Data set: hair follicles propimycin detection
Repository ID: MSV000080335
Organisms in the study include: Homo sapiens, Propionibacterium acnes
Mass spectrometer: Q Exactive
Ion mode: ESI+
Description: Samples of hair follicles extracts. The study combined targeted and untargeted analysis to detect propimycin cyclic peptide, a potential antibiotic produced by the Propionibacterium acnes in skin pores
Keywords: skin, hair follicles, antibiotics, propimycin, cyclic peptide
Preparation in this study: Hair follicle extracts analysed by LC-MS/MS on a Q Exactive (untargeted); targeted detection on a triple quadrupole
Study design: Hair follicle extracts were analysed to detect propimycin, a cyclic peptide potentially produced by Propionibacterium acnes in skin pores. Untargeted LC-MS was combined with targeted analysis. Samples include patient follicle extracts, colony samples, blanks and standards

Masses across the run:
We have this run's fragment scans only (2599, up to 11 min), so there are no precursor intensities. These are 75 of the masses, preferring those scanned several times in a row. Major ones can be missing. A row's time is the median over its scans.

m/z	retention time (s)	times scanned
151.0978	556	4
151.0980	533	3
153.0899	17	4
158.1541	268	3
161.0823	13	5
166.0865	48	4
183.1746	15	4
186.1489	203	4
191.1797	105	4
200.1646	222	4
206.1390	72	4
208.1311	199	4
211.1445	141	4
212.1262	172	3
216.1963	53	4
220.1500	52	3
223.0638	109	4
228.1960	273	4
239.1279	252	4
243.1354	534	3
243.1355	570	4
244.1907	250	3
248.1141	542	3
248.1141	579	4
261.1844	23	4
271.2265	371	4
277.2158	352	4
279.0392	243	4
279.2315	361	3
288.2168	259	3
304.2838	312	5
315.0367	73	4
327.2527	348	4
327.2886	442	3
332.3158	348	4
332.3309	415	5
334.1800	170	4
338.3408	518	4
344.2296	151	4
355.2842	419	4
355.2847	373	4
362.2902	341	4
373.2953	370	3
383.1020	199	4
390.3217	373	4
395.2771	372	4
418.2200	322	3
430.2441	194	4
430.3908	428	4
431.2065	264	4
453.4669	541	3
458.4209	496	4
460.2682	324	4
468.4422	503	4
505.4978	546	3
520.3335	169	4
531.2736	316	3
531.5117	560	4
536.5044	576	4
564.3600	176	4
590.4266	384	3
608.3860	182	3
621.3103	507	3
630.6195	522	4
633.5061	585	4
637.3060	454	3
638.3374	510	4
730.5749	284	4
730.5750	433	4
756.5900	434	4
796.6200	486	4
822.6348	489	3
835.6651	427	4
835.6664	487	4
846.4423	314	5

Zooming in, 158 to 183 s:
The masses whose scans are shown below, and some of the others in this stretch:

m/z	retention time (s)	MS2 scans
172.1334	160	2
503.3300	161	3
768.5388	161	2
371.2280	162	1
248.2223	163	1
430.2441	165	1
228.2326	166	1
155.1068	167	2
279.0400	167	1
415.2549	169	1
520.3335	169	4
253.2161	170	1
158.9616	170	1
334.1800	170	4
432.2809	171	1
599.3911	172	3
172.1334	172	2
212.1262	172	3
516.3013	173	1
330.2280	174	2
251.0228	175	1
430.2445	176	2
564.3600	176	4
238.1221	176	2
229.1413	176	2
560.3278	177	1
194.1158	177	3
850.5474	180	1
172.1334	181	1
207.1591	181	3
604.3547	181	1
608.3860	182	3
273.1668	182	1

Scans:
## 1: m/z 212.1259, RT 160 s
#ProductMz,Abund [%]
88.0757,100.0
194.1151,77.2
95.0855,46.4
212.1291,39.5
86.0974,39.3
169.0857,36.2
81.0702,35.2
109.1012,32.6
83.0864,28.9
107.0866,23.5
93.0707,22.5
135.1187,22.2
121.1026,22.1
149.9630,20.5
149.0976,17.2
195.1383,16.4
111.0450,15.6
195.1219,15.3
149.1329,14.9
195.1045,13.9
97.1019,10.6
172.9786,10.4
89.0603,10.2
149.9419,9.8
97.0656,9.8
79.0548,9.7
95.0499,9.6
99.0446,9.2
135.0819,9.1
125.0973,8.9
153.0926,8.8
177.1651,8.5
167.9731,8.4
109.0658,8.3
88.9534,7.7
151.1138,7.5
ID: Ion formula probably C11H18NO3+.
Peak assignments: 79.0548 = C6H7+; 81.0702 = C6H9+; 83.0864 = C6H11+; 86.0974 = C5H12N+; 88.0757 = C4H10NO+; 93.0707 = C7H9+; 95.0499 = C6H7O+; 95.0855 = C7H11+; 97.0656 = C6H9O+; 97.1019 = C7H13+; 99.0446 = C5H7O2+; 109.0658 = C7H9O+; 109.1012 = C8H13+; 111.0450 = C6H7O2+; 169.0857 = C9H13O3+; 212.1291 = precursor

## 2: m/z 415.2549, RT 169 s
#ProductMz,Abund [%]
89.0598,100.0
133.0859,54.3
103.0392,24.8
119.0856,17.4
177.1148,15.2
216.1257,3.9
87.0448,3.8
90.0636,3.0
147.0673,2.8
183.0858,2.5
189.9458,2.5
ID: Likely Nonaethylene glycol, OCCOCCOCCOCCOCCOCCOCCOCCOCCO (C18H38O10, [M+H]+). Class: Organooxygen compounds.
Peak assignments: 89.0598 = C4H9O2+ from *CCOCCO; 103.0392 = C4H7O3+; 119.0856 = C9H11+; 133.0859 = C6H13O3+ from *CCOCCOCCO
Chance of each structure for C18H38O10 [M+H]+: Nonaethylene glycol, OCCOCCOCCOCCOCCOCCOCCOCCOCCO 0.81; something else 0.19

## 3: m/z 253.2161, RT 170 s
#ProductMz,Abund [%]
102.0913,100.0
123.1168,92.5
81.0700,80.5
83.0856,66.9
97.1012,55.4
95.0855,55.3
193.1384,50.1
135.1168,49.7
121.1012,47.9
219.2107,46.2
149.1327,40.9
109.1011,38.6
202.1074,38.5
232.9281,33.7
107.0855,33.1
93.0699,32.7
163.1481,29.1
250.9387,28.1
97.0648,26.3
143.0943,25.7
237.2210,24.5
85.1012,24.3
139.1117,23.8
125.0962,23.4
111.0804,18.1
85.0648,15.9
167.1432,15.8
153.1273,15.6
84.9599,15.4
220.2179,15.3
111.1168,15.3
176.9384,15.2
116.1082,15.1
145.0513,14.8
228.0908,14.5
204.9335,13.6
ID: Fragments with one fitting formula: 163.1481 C12H19+, 149.1327 C11H17+, 111.1168 C8H15+, 109.1011 C8H13+, 107.0855 C8H11+, 97.1012 C7H13+, 95.0855 C7H11+, 93.0699 C7H9+, 85.1012 C6H13+, 83.0856 C6H11+, 81.0700 C6H9+. Formula: undetermined. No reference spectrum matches.

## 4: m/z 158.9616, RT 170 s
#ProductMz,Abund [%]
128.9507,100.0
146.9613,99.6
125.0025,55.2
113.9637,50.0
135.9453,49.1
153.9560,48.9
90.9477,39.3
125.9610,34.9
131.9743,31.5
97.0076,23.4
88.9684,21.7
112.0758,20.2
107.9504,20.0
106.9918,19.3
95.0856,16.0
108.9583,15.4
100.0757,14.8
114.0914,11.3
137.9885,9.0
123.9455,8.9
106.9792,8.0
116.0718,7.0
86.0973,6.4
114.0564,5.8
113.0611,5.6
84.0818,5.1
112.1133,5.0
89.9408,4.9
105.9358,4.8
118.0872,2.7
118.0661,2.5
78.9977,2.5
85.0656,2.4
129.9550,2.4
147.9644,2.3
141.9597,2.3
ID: Likely salt cluster ion.

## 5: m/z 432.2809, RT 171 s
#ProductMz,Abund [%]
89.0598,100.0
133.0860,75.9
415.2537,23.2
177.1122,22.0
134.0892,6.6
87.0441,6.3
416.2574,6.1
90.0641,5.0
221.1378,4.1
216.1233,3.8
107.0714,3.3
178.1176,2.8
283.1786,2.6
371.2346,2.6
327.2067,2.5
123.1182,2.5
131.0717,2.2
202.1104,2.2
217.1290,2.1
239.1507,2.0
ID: Appears at about the same time as scan 2, and the two masses fit one molecule, C18H38O10, as [M+H]+ there and [M+NH4]+ here. Likely Nonaethylene glycol, OCCOCCOCCOCCOCCOCCOCCOCCOCCO (C18H38O10, [M+NH4]+). Class: Organooxygen compounds.
Peak assignments: 87.0441 = C4H7O2+; 89.0598 = C4H9O2+ from *CCOCCO; 133.0860 = C6H13O3+ from *CCOCCOCCO; 177.1122 = C8H17O4+ from *CCOCCOCCOCCO; 221.1378 = C10H21O5+ from *CCOCCOCCOCCOCCO; 415.2537 = C18H39O10+
Chance of each structure for C18H38O10 [M+NH4]+: Nonaethylene glycol, OCCOCCOCCOCCOCCOCCOCCOCCOCCO 0.87; something else 0.13

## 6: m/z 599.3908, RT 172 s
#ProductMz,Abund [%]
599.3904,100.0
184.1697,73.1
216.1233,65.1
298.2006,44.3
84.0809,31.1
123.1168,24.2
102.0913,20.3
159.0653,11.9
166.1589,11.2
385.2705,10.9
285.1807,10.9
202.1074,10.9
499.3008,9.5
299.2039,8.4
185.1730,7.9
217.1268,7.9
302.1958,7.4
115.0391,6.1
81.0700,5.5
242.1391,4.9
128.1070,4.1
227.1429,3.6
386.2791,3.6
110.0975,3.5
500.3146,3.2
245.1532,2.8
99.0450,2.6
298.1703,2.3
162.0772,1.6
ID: Ion formula probably C31H55N2O9+.
Peak assignments: 81.0700 = C6H9+; 84.0809 = C5H10N+; 102.0913 = C5H12NO+; 115.0391 = C5H7O3+; 128.1070 = C7H14NO+; 159.0653 = C7H11O4+; 166.1589 = C11H20N+; 184.1697 = C11H22NO+; 202.1074 = C9H16NO4+; 216.1233 = C10H18NO4+; 227.1429 = C16H19O+; 242.1391 = C12H20NO4+; 285.1807 = C14H25N2O4+; 298.2006 = C16H28NO4+; 302.1958 = C15H28NO5+; 385.2705 = C20H37N2O5+; 499.3008 = C25H43N2O8+; 599.3904 = precursor

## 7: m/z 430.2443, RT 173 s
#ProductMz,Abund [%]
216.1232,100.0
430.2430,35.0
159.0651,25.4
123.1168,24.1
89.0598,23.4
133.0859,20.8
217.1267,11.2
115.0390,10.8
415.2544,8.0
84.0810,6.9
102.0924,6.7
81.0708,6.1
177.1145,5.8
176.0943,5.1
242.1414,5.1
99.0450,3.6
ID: Likely COC(=O)CCC(=O)OCCN1C(C)(C)CC(OC(=O)CCC(=O)OC)CC1(C)C (C21H35NO8, [M+H]+). Class: Carboxylic acids and derivatives.
Peak assignments: 81.0708 = C6H9+; 84.0810 = C5H10N+ tetrahydropyridinium (piperidine type); 89.0598 = C4H9O2+ from *CCC(=O)OC; 102.0924 = C5H12NO+; 115.0390 = C5H7O3+ from *C(=O)CCC(=O)OC; 133.0859 = C6H13O3+; 159.0651 = C7H11O4+ from *CCOC(=O)CCC(=O)OC; 216.1232 = C10H18NO4+; 430.2430 = precursor
Chance of each structure for C21H35NO8 [M+H]+: COC(=O)CCC(=O)OCCN1C(C)(C)CC(OC(=O)CCC(=O)OC)CC1(C)C 0.76; something else 0.24

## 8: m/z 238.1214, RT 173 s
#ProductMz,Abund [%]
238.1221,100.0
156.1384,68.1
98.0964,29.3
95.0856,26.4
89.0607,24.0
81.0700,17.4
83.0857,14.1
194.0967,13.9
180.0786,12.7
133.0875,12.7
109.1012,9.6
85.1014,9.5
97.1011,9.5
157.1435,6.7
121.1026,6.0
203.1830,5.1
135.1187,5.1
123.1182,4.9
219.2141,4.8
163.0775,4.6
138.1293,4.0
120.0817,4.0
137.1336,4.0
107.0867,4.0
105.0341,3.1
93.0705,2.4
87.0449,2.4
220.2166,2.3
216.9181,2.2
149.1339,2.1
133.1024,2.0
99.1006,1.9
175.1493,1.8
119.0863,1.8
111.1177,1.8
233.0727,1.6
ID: Losses from the precursor: C2H8NO4P to 97.1011. Fragments with one fitting formula: 120.0817 C8H10N+, 109.1012 C8H13+, 98.0964 C6H12N+, 97.1011 C7H13+, 95.0856 C7H11+, 89.0607 C4H9O2+, 85.1014 C6H13+, 83.0857 C6H11+, 81.0700 C6H9+. Formula: undetermined. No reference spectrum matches.

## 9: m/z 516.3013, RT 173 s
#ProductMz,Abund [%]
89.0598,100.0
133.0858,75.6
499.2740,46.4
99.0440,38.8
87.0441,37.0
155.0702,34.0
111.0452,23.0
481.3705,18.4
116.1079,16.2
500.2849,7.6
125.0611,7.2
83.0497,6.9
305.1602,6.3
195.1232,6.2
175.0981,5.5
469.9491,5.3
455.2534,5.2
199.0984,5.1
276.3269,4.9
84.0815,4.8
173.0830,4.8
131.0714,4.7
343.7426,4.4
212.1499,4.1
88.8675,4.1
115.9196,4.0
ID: Ion formula probably C22H46NO12+.
Peak assignments: 83.0497 = C5H7O+; 87.0441 = C4H7O2+; 89.0598 = C4H9O2+; 99.0440 = C5H7O2+; 133.0858 = C6H13O3+; 155.0702 = C8H11O3+; 195.1232 = C8H19O5+; 499.2740 = C22H43O12+
Chance of each structure for C22H42O12 [M+NH4]+: OCCOCCOCCOCCOC1COC2C(OCCOCCOCCOCCO)COC12 0.28; O=C(CCCCC(=O)OCCOCCOCCOCCO)OCCOCCOCCOCCO 0.06; OCCOCCOCCOCCOCCOC1COC2C(OCCOCCOCCO)COC12 (in silico) 0.03; something else 0.63

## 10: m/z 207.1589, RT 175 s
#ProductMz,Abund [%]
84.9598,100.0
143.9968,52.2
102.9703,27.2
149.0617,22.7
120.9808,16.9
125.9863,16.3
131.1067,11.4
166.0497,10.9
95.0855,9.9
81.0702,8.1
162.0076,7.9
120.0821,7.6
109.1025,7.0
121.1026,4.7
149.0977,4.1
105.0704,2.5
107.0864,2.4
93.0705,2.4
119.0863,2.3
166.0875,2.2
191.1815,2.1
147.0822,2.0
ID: Ion formula probably C10H23O4+. Much of the strong signal is not assigned to this ion.

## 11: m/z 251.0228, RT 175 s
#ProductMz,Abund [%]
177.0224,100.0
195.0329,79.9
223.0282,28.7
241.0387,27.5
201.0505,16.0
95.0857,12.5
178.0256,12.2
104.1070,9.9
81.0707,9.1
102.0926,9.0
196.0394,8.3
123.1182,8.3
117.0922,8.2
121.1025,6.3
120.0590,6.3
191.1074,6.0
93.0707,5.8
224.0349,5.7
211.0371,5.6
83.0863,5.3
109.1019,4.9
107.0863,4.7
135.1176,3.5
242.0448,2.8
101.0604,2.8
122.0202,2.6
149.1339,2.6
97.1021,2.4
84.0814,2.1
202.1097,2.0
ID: Probably not a sample metabolite as such: calcium adduct ion, CaC10H11O5+.

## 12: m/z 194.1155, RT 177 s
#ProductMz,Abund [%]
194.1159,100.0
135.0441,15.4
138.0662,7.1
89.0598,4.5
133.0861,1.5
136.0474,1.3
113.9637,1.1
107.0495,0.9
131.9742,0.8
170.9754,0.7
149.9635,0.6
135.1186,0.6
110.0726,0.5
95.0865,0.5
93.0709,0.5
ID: Fragments with one fitting formula: 89.0598 C4H9O2+. Formula: undetermined. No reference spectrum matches.

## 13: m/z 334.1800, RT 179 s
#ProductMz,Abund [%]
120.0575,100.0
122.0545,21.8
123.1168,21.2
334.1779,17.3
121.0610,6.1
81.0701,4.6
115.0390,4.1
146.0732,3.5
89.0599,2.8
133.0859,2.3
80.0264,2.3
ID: Ion C16H29ClNO4+, likely [M+H]+ of C16H28ClNO4; structure open.
Peak assignments: 81.0701 = C6H9+; 115.0390 = C5H7O3+; 120.0575 = C5H11ClN+; 334.1779 = precursor
Chance of each structure for C16H28ClNO4 [M+H]+: CC1(C)CC(OC(=O)CCCC(=O)O)CC(C)(C)N1CCCl (in silico) 0.14; something else 0.86

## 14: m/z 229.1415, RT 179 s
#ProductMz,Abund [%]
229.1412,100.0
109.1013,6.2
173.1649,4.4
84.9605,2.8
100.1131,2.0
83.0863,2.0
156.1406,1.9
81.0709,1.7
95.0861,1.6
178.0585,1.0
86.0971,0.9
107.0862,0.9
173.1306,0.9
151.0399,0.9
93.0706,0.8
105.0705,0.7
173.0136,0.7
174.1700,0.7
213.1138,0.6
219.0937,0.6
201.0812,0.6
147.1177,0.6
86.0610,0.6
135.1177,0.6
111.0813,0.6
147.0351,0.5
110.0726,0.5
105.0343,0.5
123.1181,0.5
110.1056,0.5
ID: Fragments with one fitting formula: 100.1131 C6H14N+, 86.0971 C5H12N+. Formula: undetermined. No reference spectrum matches.

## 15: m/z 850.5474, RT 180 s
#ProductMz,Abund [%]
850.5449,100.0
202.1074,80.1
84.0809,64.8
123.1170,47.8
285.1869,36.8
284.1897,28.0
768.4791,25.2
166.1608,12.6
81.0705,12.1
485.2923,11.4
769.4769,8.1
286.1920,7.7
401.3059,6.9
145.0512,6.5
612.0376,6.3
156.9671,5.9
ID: Fragments with one fitting formula: 84.0809 C5H10N+, 81.0705 C6H9+. Formula: undetermined. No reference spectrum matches.

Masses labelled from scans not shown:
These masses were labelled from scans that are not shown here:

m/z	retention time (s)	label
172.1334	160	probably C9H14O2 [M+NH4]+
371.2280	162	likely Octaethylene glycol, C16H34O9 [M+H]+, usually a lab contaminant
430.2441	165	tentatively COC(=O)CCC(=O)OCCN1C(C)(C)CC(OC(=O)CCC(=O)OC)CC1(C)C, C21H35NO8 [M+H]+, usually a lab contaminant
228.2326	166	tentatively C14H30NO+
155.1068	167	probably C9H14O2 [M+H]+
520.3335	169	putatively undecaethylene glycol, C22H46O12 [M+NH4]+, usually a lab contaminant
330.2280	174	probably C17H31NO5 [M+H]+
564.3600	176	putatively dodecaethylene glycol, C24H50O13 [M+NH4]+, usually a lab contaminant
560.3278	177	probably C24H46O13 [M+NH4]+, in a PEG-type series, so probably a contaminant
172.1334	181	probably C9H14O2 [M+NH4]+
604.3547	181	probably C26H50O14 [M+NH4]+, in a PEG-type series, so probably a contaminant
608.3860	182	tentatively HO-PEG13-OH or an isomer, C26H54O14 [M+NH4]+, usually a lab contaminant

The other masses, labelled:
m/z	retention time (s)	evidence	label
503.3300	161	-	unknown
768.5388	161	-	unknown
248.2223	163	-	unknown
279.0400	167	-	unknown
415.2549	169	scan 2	likely Nonaethylene glycol, C18H38O10 [M+H]+, usually a lab contaminant
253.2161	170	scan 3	unknown
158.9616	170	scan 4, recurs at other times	probably a salt cluster ion (perhaps background, or a peak's tail)
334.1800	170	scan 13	probably C16H28ClNO4 [M+H]+
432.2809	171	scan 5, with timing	probably [M+NH4]+ of the molecule that gives 415.2549 (likely Nonaethylene glycol), usually a lab contaminant
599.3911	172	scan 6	tentatively C31H55N2O9+
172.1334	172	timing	probably [M+NH4]+ of the molecule that gives 155.1068 (C9H14O2)
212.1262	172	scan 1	tentatively C11H18NO3+
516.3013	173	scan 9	tentatively C22H46NO12+, in a PEG-type series, so probably a contaminant
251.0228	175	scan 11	probably a calcium adduct ion
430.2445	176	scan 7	likely COC(=O)CCC(=O)OCCN1C(C)(C)CC(OC(=O)CCC(=O)OC)CC1(C)C, C21H35NO8 [M+H]+, usually a lab contaminant
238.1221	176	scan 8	unknown
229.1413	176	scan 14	unknown
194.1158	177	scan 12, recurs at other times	unknown (perhaps background, or a peak's tail)
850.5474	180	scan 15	unknown
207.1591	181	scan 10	tentatively C10H23O4+ (the spectrum may be mixed)
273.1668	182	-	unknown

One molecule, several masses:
- At 167 s, 2 masses probably come from one molecule, C9H14O2: 155.1068 [M+H]+ and 172.1334 [M+NH4]+.
- At 169 s, 2 masses probably come from one molecule, likely Nonaethylene glycol (C18H38O10), usually a lab contaminant: 415.2549 [M+H]+ and 432.2809 [M+NH4]+.